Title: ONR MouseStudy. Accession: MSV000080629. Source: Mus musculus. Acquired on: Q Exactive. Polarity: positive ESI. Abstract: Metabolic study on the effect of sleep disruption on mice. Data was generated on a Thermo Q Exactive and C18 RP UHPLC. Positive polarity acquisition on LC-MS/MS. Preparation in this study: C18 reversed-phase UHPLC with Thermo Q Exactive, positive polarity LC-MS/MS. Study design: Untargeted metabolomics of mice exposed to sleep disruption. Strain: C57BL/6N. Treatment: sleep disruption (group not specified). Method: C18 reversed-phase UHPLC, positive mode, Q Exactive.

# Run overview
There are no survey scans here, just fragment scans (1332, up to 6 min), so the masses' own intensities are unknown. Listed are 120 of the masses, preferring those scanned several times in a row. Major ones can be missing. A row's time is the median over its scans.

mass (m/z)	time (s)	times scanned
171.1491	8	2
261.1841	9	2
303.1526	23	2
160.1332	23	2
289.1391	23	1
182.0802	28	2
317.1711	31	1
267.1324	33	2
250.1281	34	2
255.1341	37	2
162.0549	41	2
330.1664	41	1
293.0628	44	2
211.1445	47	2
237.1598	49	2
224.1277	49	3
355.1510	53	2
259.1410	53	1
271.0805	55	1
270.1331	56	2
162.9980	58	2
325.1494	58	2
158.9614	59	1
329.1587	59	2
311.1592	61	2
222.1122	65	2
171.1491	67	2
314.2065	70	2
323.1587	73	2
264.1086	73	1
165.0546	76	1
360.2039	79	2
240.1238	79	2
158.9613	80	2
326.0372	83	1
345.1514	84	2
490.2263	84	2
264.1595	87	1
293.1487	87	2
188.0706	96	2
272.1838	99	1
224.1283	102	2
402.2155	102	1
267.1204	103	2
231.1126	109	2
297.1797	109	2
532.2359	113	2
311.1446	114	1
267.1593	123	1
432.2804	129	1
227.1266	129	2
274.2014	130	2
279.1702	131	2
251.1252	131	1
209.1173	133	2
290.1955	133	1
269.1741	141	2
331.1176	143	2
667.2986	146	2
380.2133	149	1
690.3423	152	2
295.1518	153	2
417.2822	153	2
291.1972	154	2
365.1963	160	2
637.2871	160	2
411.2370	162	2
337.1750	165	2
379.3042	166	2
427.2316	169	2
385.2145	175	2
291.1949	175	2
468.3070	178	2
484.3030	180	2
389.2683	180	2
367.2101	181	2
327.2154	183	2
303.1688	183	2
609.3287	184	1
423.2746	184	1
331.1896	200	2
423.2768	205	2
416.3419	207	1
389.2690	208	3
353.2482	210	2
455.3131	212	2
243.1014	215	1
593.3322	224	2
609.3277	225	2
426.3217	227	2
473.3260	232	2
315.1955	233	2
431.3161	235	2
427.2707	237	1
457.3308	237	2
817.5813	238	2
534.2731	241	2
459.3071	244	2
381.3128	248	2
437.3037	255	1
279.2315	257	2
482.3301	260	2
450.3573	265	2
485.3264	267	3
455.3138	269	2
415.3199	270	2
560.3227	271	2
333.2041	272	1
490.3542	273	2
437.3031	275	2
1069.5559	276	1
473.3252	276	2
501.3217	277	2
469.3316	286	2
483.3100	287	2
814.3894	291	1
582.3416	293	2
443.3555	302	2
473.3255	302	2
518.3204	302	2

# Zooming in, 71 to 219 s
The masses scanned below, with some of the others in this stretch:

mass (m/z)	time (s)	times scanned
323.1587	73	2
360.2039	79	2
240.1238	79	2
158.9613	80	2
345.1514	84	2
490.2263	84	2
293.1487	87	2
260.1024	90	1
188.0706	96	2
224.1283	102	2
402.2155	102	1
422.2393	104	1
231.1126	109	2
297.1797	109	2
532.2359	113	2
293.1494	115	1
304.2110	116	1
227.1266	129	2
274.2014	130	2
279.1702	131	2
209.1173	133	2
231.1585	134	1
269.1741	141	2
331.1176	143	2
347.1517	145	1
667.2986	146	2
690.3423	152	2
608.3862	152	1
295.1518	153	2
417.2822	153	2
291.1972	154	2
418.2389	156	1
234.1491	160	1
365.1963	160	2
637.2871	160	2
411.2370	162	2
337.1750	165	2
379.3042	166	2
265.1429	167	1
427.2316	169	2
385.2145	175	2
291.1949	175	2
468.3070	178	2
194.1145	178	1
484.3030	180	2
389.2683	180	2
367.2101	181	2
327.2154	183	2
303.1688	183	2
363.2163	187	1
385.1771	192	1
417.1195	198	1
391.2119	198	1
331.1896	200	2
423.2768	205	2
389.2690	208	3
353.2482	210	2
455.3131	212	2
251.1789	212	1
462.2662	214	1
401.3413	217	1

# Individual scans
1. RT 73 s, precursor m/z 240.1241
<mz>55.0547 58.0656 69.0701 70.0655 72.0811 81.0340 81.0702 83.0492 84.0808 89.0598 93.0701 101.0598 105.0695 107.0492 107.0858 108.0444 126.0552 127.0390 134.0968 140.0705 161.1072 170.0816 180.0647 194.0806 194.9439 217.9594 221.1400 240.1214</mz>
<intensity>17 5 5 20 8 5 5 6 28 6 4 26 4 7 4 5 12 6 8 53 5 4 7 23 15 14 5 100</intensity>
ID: Composition C12H18NO4+; not identified further. A better scan would help confirm this. Estimated probability 0.91.
Assigned peaks: m/z 55.0547 C4H7+; m/z 58.0656 C3H8N+; m/z 69.0701 C5H9+; m/z 70.0655 C4H8N+; m/z 72.0811 C4H10N+; m/z 81.0340 C5H5O+; m/z 81.0702 C6H9+; m/z 83.0492 C5H7O+; m/z 84.0808 C5H10N+; m/z 89.0598 C4H9O2+; m/z 93.0701 C7H9+; m/z 101.0598 C5H9O2+; m/z 105.0695 C8H9+; m/z 107.0492 C7H7O+; m/z 107.0858 C8H11+; m/z 108.0444 C6H6NO+; m/z 126.0552 C6H8NO2+; m/z 127.0390 C6H7O3+; m/z 134.0968 C9H12N+; m/z 140.0705 C7H10NO2+; m/z 170.0816 C8H12NO3+ (loss of C4H6O); m/z 180.0647 C9H10NO3+ (loss of C3H8O); m/z 194.0806 C10H12NO3+ (loss of C2H6O); m/z 240.1214 C12H18NO4+ (precursor)
Chance of each structure for C12H17NO4 [M+H]+: CCc1c(O)c(=O)ccn1CCCCC(=O)O (in silico): 0.14; other: 0.86

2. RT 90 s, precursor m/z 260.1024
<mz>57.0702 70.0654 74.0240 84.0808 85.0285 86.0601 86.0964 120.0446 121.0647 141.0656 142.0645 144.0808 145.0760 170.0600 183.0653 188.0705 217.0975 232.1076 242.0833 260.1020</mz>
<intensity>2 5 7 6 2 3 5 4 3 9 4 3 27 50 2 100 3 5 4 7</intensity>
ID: Composition C13H14N3O3+; not identified further. Estimated probability 0.94. Class: Carboxylic acids and derivatives.
Assigned peaks: m/z 70.0654 C4H8N+; m/z 74.0240 C2H4NO2+; m/z 84.0808 C5H10N+; m/z 120.0446 C7H6NO+; m/z 141.0656 C6H9N2O2+; m/z 145.0760 C9H9N2+; m/z 170.0600 C11H8NO+ (loss of C2H6N2O2); m/z 188.0705 C11H10NO2+ (loss of C2H4N2O); m/z 232.1076 C12H14N3O2+ (loss of CO); m/z 260.1020 C13H14N3O3+ (precursor)

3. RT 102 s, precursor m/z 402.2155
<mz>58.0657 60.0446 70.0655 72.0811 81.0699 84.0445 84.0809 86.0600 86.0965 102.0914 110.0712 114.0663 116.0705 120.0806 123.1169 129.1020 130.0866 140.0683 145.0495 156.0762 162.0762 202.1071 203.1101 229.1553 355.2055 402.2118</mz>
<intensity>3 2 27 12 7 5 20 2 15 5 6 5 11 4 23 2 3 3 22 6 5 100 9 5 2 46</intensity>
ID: C19H32NO8+; most likely C19H31NO8 as [M+H]+. No structure assigned. Estimated probability 0.93. Class: Carboxylic acids and derivatives.
Assigned peaks: m/z 70.0655 C4H8N+; m/z 72.0811 C4H10N+; m/z 81.0699 C6H9+; m/z 84.0445 C4H6NO+; m/z 84.0809 C5H10N+; m/z 86.0965 C5H12N+; m/z 102.0914 C5H12NO+; m/z 116.0705 C5H10NO2+; m/z 120.0806 C8H10N+; m/z 123.1169 C9H15+; m/z 145.0495 C6H9O4+; m/z 162.0762 C6H12NO4+; m/z 202.1071 C9H16NO4+; m/z 402.2118 C19H32NO8+ (precursor)
Chance of each structure for C19H31NO8 [M+H]+: CC1(C)CC(OC(=O)CCC(=O)O)CC(C)(C)N1CCOC(=O)CCC(=O)O (in silico): 0.22; other: 0.78

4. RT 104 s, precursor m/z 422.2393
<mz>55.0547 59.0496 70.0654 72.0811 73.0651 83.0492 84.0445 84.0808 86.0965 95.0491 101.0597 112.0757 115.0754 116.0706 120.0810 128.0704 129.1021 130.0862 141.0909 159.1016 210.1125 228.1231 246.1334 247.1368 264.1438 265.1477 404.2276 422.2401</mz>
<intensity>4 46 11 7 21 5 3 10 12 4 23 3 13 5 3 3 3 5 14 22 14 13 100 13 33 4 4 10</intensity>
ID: Best ion formula, uncertain: C19H36NO9+. A better scan would help confirm this. Estimated probability 0.81.
Assigned peaks: m/z 55.0547 C4H7+; m/z 59.0496 C3H7O+; m/z 73.0651 C4H9O+; m/z 83.0492 C5H7O+; m/z 101.0597 C5H9O2+; m/z 115.0754 C6H11O2+; m/z 141.0909 C8H13O2+; m/z 159.1016 C8H15O3+; m/z 210.1125 C11H16NO3+; m/z 228.1231 C11H18NO4+; m/z 246.1334 C11H20NO5+; m/z 264.1438 C11H22NO6+; m/z 422.2401 C19H36NO9+ (precursor)

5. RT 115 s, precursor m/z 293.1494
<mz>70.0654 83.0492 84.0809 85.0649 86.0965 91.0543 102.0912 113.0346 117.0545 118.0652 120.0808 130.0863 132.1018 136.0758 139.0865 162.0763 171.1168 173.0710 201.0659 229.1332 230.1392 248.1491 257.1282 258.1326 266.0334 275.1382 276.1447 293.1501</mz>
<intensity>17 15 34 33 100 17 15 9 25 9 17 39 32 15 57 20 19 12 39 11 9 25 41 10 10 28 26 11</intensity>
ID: C15H21N2O4+; most likely C15H20N2O4 as [M+H]+. No structure assigned. Estimated probability 0.78.
Assigned peaks: m/z 70.0654 C4H8N+; m/z 83.0492 C5H7O+; m/z 84.0809 C5H10N+; m/z 85.0649 C5H9O+; m/z 86.0965 C5H12N+; m/z 91.0543 C7H7+; m/z 102.0912 C5H12NO+; m/z 113.0346 C4H5N2O2+; m/z 117.0545 C5H9O3+; m/z 118.0652 C8H8N+; m/z 120.0808 C8H10N+; m/z 130.0863 C6H12NO2+; m/z 132.1018 C6H14NO2+; m/z 136.0758 C8H10NO+; m/z 139.0865 C7H11N2O+; m/z 162.0763 C6H12NO4+; m/z 171.1168 C13H15+; m/z 173.0710 C10H9N2O+; m/z 229.1332 C14H17N2O+ (loss of CH2O2 + H2O); m/z 257.1282 C15H17N2O2+ (loss of 2 H2O); m/z 275.1382 C15H19N2O3+ (loss of H2O); m/z 293.1501 C15H21N2O4+ (precursor)

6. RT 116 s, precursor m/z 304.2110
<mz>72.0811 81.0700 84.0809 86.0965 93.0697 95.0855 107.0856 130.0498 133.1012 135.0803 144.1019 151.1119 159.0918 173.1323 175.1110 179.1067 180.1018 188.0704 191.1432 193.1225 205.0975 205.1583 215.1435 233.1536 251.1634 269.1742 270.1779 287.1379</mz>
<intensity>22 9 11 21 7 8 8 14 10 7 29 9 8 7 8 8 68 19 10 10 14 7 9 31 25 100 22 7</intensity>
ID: Composition C15H30NO5+; not identified further. Estimated probability 1.00.
Assigned peaks: m/z 81.0700 C6H9+; m/z 93.0697 C7H9+; m/z 95.0855 C7H11+; m/z 107.0856 C8H11+; m/z 135.0803 C9H11O+; m/z 151.1119 C10H15O+; m/z 173.1323 C13H17+; m/z 175.1110 C12H15O+; m/z 191.1432 C13H19O+; m/z 193.1225 C12H17O2+; m/z 205.1583 C14H21O+; m/z 215.1435 C15H19O+; m/z 233.1536 C15H21O2+; m/z 251.1634 C15H23O3+ (loss of 2 H2O + NH3); m/z 269.1742 C15H25O4+ (loss of H2O + NH3)

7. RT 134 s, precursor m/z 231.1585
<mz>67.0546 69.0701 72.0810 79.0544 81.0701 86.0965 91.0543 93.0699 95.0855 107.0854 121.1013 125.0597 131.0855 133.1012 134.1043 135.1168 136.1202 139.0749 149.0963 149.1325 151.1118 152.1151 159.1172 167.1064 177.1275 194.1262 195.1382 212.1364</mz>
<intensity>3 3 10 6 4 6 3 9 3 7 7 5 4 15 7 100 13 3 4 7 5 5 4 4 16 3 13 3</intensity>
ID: C12H23O4+; most likely C12H22O4 as [M+H]+. No structure assigned. Estimated probability 0.99.
Assigned peaks: m/z 79.0544 C6H7+; m/z 81.0701 C6H9+; m/z 93.0699 C7H9+; m/z 107.0854 C8H11+; m/z 125.0597 C7H9O2+; m/z 135.1168 C10H15+; m/z 149.0963 C10H13O+; m/z 149.1325 C11H17+; m/z 151.1118 C10H15O+; m/z 159.1172 C12H15+; m/z 177.1275 C12H17O+ (loss of 3 H2O); m/z 195.1382 C12H19O2+ (loss of 2 H2O)

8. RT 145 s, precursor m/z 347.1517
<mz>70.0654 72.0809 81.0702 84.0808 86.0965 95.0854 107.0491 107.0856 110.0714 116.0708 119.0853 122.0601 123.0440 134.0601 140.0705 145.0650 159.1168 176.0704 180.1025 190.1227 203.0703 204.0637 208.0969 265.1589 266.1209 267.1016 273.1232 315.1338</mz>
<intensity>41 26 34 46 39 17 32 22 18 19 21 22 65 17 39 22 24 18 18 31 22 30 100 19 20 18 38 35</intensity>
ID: By mass alone: 159.1168 C12H15+, 119.0853 C9H11+, 116.0708 C5H10NO2+, 107.0856 C8H11+, 95.0854 C7H11+, 86.0965 C5H12N+, 84.0808 C5H10N+, 81.0702 C6H9+, 72.0809 C4H10N+, 70.0654 C4H8N+. Often a marker: 86.0965 (leucine or isoleucine immonium), 84.0808 (lysine or pipecolate immonium), 70.0654 (proline immonium); isomers are possible.

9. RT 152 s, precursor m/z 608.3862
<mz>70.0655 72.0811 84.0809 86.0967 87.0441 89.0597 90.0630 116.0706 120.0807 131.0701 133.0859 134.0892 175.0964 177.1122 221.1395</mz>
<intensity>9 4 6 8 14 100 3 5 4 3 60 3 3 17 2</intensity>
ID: Composition C26H58NO14+; not identified further. Estimated probability 0.99.
Assigned peaks: m/z 87.0441 C4H7O2+; m/z 89.0597 C4H9O2+; m/z 177.1122 C8H17O4+

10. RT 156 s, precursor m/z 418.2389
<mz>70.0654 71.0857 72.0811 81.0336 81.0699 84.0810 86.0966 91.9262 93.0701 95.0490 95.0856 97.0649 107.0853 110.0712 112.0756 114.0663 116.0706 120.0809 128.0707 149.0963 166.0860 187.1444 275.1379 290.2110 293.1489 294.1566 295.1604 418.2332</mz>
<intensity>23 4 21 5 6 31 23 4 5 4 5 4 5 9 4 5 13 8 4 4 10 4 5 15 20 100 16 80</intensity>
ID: By mass alone: 120.0809 C8H10N+, 116.0706 C5H10NO2+, 93.0701 C7H9+, 86.0966 C5H12N+, 84.0810 C5H10N+, 81.0699 C6H9+, 72.0811 C4H10N+, 70.0654 C4H8N+. Often a marker: 86.0966 (leucine or isoleucine immonium), 84.0810 (lysine or pipecolate immonium), 70.0654 (proline immonium); isomers are possible.

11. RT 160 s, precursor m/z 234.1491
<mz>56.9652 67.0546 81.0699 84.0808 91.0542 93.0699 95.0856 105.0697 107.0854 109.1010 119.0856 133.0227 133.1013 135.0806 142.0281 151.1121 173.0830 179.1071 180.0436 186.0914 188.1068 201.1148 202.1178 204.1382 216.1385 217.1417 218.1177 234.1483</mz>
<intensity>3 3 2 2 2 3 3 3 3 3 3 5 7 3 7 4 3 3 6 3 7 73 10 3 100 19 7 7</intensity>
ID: Composition C14H20NO2+; not identified further. Estimated probability 1.00. Class: Indoles and derivatives.
Assigned peaks: m/z 188.1068 C12H14NO+ (loss of C2H6O); m/z 201.1148 C13H15NO+•; m/z 216.1385 C14H18NO+ (loss of H2O); m/z 218.1177 C13H16NO2+ (loss of CH4); m/z 234.1483 C14H20NO2+ (precursor)

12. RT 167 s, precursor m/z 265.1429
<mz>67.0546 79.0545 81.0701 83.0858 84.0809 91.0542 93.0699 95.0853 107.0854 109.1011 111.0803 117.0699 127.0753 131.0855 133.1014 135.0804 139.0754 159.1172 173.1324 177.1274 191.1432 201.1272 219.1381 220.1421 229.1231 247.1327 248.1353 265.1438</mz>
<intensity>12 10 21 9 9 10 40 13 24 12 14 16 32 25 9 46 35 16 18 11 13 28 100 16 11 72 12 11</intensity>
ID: Level 3: related to the [M+H]+ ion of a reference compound, CC(C(=O)O)=C1CCC2(C)CCC(O)C(C)C2C1=O, with -H2 (-2.0157 Da). That gives C15H20O4 ([M+H]+). Treat the relationship as a lead only.
Assigned peaks: m/z 67.0546 C5H7+; m/z 79.0545 C6H7+; m/z 81.0701 C6H9+; m/z 83.0858 C6H11+; m/z 91.0542 C7H7+; m/z 93.0699 C7H9+; m/z 95.0853 C7H11+; m/z 107.0854 C8H11+; m/z 109.1011 C8H13+; m/z 111.0803 C7H11O+; m/z 117.0699 C9H9+; m/z 131.0855 C10H11+; m/z 135.0804 C9H11O+; m/z 159.1172 C12H15+; m/z 173.1324 C13H17+ (loss of C2H4O4); m/z 191.1432 C13H19O+ (loss of C2H2O3); m/z 201.1272 C14H17O+ (loss of CH2O2 + H2O); m/z 219.1381 C14H19O2+ (loss of CH2O2); m/z 229.1231 C15H17O2+ (loss of 2 H2O); m/z 247.1327 C15H19O3+ (loss of H2O); m/z 265.1438 C15H21O4+ (precursor)

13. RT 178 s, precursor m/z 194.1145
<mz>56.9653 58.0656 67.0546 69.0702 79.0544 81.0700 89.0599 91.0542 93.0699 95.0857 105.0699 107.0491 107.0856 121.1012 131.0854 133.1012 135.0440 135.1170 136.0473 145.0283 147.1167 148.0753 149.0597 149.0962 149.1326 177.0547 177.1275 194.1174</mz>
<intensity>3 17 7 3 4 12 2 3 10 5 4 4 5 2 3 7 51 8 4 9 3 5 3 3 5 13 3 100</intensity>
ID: By mass alone: 135.1170 C10H15+, 95.0857 C7H11+, 81.0700 C6H9+, 69.0702 C5H9+, 67.0546 C5H7+, 58.0656 C3H8N+.

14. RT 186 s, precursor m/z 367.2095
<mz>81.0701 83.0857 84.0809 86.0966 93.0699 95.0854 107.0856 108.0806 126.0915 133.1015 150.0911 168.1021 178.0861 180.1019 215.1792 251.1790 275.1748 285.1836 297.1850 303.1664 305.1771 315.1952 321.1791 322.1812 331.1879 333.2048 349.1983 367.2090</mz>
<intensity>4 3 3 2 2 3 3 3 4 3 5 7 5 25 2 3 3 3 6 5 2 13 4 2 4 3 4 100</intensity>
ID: Mass differences fit H2O to 349.1983, 2 H2O to 331.1879. By mass alone: 108.0806 C7H10N+, 107.0856 C8H11+, 95.0854 C7H11+, 93.0699 C7H9+, 86.0966 C5H12N+, 84.0809 C5H10N+, 83.0857 C6H11+, 81.0701 C6H9+.

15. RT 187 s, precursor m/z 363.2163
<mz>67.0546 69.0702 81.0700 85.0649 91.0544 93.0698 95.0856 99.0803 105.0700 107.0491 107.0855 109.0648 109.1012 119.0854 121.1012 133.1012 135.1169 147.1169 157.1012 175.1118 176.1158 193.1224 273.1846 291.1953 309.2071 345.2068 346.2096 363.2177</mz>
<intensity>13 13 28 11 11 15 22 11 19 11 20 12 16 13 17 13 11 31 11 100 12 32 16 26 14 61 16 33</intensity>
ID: Composition C21H31O5+; not identified further. Estimated probability 0.95.
Assigned peaks: m/z 67.0546 C5H7+; m/z 69.0702 C5H9+; m/z 81.0700 C6H9+; m/z 85.0649 C5H9O+; m/z 91.0544 C7H7+; m/z 93.0698 C7H9+; m/z 95.0856 C7H11+; m/z 99.0803 C6H11O+; m/z 105.0700 C8H9+; m/z 107.0491 C7H7O+; m/z 107.0855 C8H11+; m/z 109.0648 C7H9O+; m/z 109.1012 C8H13+; m/z 119.0854 C9H11+; m/z 135.1169 C10H15+; m/z 147.1169 C11H15+; m/z 157.1012 C12H13+; m/z 175.1118 C12H15O+; m/z 193.1224 C12H17O2+; m/z 273.1846 C18H25O2+ (loss of C3H6O3); m/z 291.1953 C18H27O3+ (loss of C3H4O2); m/z 309.2071 C18H29O4+ (loss of C3H2O); m/z 345.2068 C21H29O4+ (loss of H2O); m/z 363.2177 C21H31O5+ (precursor)

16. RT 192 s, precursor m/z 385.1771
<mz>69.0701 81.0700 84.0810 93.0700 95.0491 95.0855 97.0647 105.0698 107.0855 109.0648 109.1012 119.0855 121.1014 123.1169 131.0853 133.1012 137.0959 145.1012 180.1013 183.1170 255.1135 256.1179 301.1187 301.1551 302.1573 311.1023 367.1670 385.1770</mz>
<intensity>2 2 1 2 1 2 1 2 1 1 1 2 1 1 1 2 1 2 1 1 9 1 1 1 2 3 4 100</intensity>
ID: Mass differences fit H2O to 367.1670. By mass alone: 145.1012 C11H13+, 131.0853 C10H11+, 123.1169 C9H15+, 119.0855 C9H11+, 109.1012 C8H13+, 107.0855 C8H11+, 105.0698 C8H9+, 95.0855 C7H11+, 93.0700 C7H9+, 84.0810 C5H10N+, 81.0700 C6H9+, 69.0701 C5H9+. Tentative formulas, best first: C21H25N2O5+, score 0.41.

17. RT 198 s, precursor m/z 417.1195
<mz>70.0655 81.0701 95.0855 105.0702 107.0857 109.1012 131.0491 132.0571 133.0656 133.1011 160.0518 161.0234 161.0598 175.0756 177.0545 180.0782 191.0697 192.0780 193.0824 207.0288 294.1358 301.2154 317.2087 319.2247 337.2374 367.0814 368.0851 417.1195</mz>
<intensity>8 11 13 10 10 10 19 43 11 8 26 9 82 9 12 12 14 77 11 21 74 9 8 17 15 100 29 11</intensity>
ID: [M+H]+ of C21H20O9; a weak lead is Clemiscosin D, COc1cc(C2Oc3c(c(OC)cc4ccc(=O)oc34)OC2CO)cc(OC)c1O or something close to it. Estimated probability 0.52.
Assigned peaks: m/z 81.0701 C6H9+; m/z 95.0855 C7H11+; m/z 105.0702 C8H9+; m/z 107.0857 C8H11+; m/z 109.1012 C8H13+; m/z 131.0491 C9H7O+; m/z 132.0571 C9H8O+•; m/z 133.0656 C9H9O+; m/z 160.0518 C10H8O2+•; m/z 161.0234 C9H5O3+; m/z 161.0598 C10H9O2+; m/z 175.0756 C11H11O2+; m/z 177.0545 C10H9O3+; m/z 180.0782 C10H12O3+•; m/z 191.0697 C11H11O3+; m/z 192.0780 C11H12O3+•; m/z 207.0288 C10H7O5+; m/z 367.0814 C20H15O7+; m/z 417.1195 C21H21O9+ (precursor)

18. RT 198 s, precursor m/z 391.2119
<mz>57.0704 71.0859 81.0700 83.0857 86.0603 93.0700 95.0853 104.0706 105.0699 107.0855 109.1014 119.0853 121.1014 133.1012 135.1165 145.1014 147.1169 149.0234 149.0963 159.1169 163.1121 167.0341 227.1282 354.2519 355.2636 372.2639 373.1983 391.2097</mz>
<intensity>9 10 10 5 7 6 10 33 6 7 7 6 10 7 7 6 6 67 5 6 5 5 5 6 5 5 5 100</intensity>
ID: C20H32NaO6+; most likely C20H32O6 as [M+Na]+. No structure assigned. A better scan would help confirm this. Estimated probability 0.83.
Assigned peaks: m/z 57.0704 C4H9+; m/z 71.0859 C5H11+; m/z 81.0700 C6H9+; m/z 83.0857 C6H11+; m/z 93.0700 C7H9+; m/z 95.0853 C7H11+; m/z 105.0699 C8H9+; m/z 107.0855 C8H11+; m/z 109.1014 C8H13+; m/z 119.0853 C9H11+; m/z 135.1165 C10H15+; m/z 145.1014 C11H13+; m/z 147.1169 C11H15+; m/z 149.0234 C8H5O3+; m/z 149.0963 C10H13O+; m/z 159.1169 C12H15+; m/z 163.1121 C11H15O+; m/z 167.0341 C8H7O4+; m/z 227.1282 C12H19O4+; m/z 373.1983 C20H30NaO5+ (loss of H2O); m/z 391.2097 C20H32NaO6+ (precursor)
Chance of each structure for C20H32O6 [M+Na]+: CCCCCC(O)C=CC1OC2OCC(O2)C1CC=CCCCC(=O)O: 0.20; CCCCCC(C=CC1OC2CC(O2)C1CC=CCCCC(=O)O)OO: 0.05; other: 0.75

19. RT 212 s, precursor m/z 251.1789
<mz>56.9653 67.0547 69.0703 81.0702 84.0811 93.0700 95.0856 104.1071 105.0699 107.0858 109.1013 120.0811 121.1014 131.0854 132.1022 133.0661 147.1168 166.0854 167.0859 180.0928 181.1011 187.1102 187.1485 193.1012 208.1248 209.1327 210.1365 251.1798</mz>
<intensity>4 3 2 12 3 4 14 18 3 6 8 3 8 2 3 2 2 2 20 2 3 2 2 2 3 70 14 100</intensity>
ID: Composition C19H23+; not identified further. Estimated probability 0.99.
Assigned peaks: m/z 67.0547 C5H7+; m/z 81.0702 C6H9+; m/z 93.0700 C7H9+; m/z 95.0856 C7H11+; m/z 107.0858 C8H11+; m/z 109.1013 C8H13+; m/z 167.0859 C13H11+ (loss of C6H12); m/z 181.1011 C14H13+ (loss of C5H10); m/z 209.1327 C16H17+ (loss of C3H6); m/z 251.1798 C19H23+ (precursor)

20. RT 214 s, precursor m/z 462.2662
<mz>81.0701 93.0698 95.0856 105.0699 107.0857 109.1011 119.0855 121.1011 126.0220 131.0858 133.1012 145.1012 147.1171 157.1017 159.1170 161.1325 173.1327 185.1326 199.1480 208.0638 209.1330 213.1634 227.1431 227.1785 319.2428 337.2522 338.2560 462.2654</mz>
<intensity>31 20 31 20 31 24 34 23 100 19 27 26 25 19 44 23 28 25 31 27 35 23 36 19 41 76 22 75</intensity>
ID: Best ion formula, uncertain: C26H40NO4S+. Estimated probability 0.64.
Assigned peaks: m/z 81.0701 C6H9+; m/z 93.0698 C7H9+; m/z 95.0856 C7H11+; m/z 105.0699 C8H9+; m/z 107.0857 C8H11+; m/z 109.1011 C8H13+; m/z 119.0855 C9H11+; m/z 126.0220 C2H8NO3S+; m/z 131.0858 C10H11+; m/z 145.1012 C11H13+; m/z 147.1171 C11H15+; m/z 157.1017 C12H13+; m/z 159.1170 C12H15+; m/z 161.1325 C12H17+; m/z 173.1327 C13H17+; m/z 185.1326 C14H17+; m/z 199.1480 C15H19+; m/z 208.0638 C7H14NO4S+; m/z 209.1330 C16H17+; m/z 213.1634 C16H21+; m/z 227.1431 C16H19O+; m/z 227.1785 C17H23+; m/z 319.2428 C24H31+; m/z 337.2522 C24H33O+; m/z 462.2654 C26H40NO4S+ (precursor)

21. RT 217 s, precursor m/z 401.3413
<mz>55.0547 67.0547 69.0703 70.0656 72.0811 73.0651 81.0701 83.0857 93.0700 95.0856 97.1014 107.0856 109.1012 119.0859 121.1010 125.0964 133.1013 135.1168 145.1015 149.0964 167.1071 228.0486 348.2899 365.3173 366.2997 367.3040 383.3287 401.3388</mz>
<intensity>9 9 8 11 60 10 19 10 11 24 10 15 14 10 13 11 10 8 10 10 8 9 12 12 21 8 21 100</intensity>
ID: By mass alone: 145.1015 C11H13+, 135.1168 C10H15+, 119.0859 C9H11+, 109.1012 C8H13+, 107.0856 C8H11+, 97.1014 C7H13+, 95.0856 C7H11+, 93.0700 C7H9+, 83.0857 C6H11+, 81.0701 C6H9+, 72.0811 C4H10N+, 70.0656 C4H8N+, 69.0703 C5H9+, 67.0547 C5H7+, 55.0547 C4H7+. Often a marker: 70.0656 (proline immonium); isomers are possible.

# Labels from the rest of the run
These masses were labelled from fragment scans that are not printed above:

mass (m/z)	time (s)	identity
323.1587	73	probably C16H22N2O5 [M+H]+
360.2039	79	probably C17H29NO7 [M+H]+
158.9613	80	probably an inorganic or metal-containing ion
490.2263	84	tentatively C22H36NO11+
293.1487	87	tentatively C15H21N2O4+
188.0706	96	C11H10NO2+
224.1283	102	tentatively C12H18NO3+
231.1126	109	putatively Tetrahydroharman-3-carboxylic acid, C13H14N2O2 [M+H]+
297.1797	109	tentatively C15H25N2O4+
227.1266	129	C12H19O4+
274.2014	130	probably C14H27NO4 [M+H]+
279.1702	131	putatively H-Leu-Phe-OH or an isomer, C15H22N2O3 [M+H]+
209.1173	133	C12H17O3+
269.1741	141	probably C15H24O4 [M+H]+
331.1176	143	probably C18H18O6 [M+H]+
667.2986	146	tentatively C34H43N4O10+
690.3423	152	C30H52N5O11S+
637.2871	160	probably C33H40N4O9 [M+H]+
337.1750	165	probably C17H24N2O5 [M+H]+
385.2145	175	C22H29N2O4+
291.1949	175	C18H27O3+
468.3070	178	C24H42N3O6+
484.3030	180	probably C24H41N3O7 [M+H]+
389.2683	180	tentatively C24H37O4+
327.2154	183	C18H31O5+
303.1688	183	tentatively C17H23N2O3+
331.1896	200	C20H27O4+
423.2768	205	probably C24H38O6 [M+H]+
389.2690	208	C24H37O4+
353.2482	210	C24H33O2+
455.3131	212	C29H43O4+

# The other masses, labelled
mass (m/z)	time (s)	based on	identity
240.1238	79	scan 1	probably C12H18NO4+
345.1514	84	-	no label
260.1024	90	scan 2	C13H14N3O3+
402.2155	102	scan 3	probably C19H31NO8 [M+H]+
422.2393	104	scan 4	tentatively C19H36NO9+
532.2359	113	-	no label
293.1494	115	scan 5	probably C15H20N2O4 [M+H]+
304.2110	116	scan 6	C15H30NO5+
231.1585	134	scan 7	probably C12H22O4 [M+H]+
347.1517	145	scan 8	no label
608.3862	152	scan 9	C26H58NO14+
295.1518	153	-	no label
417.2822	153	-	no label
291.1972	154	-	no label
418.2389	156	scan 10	no label
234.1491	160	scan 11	C14H20NO2+
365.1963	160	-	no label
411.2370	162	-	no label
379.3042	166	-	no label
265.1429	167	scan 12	probably C15H20O4 [M+H]+
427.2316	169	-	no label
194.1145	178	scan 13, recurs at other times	no label (perhaps background, or a peak's tail)
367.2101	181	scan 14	no label
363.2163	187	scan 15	C21H31O5+
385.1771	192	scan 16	no label
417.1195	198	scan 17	tentatively Clemiscosin D or an isomer, C21H20O9 [M+H]+
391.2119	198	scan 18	probably C20H32O6 [M+Na]+
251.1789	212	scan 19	C19H23+
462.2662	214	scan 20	tentatively C26H40NO4S+
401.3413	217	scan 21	no label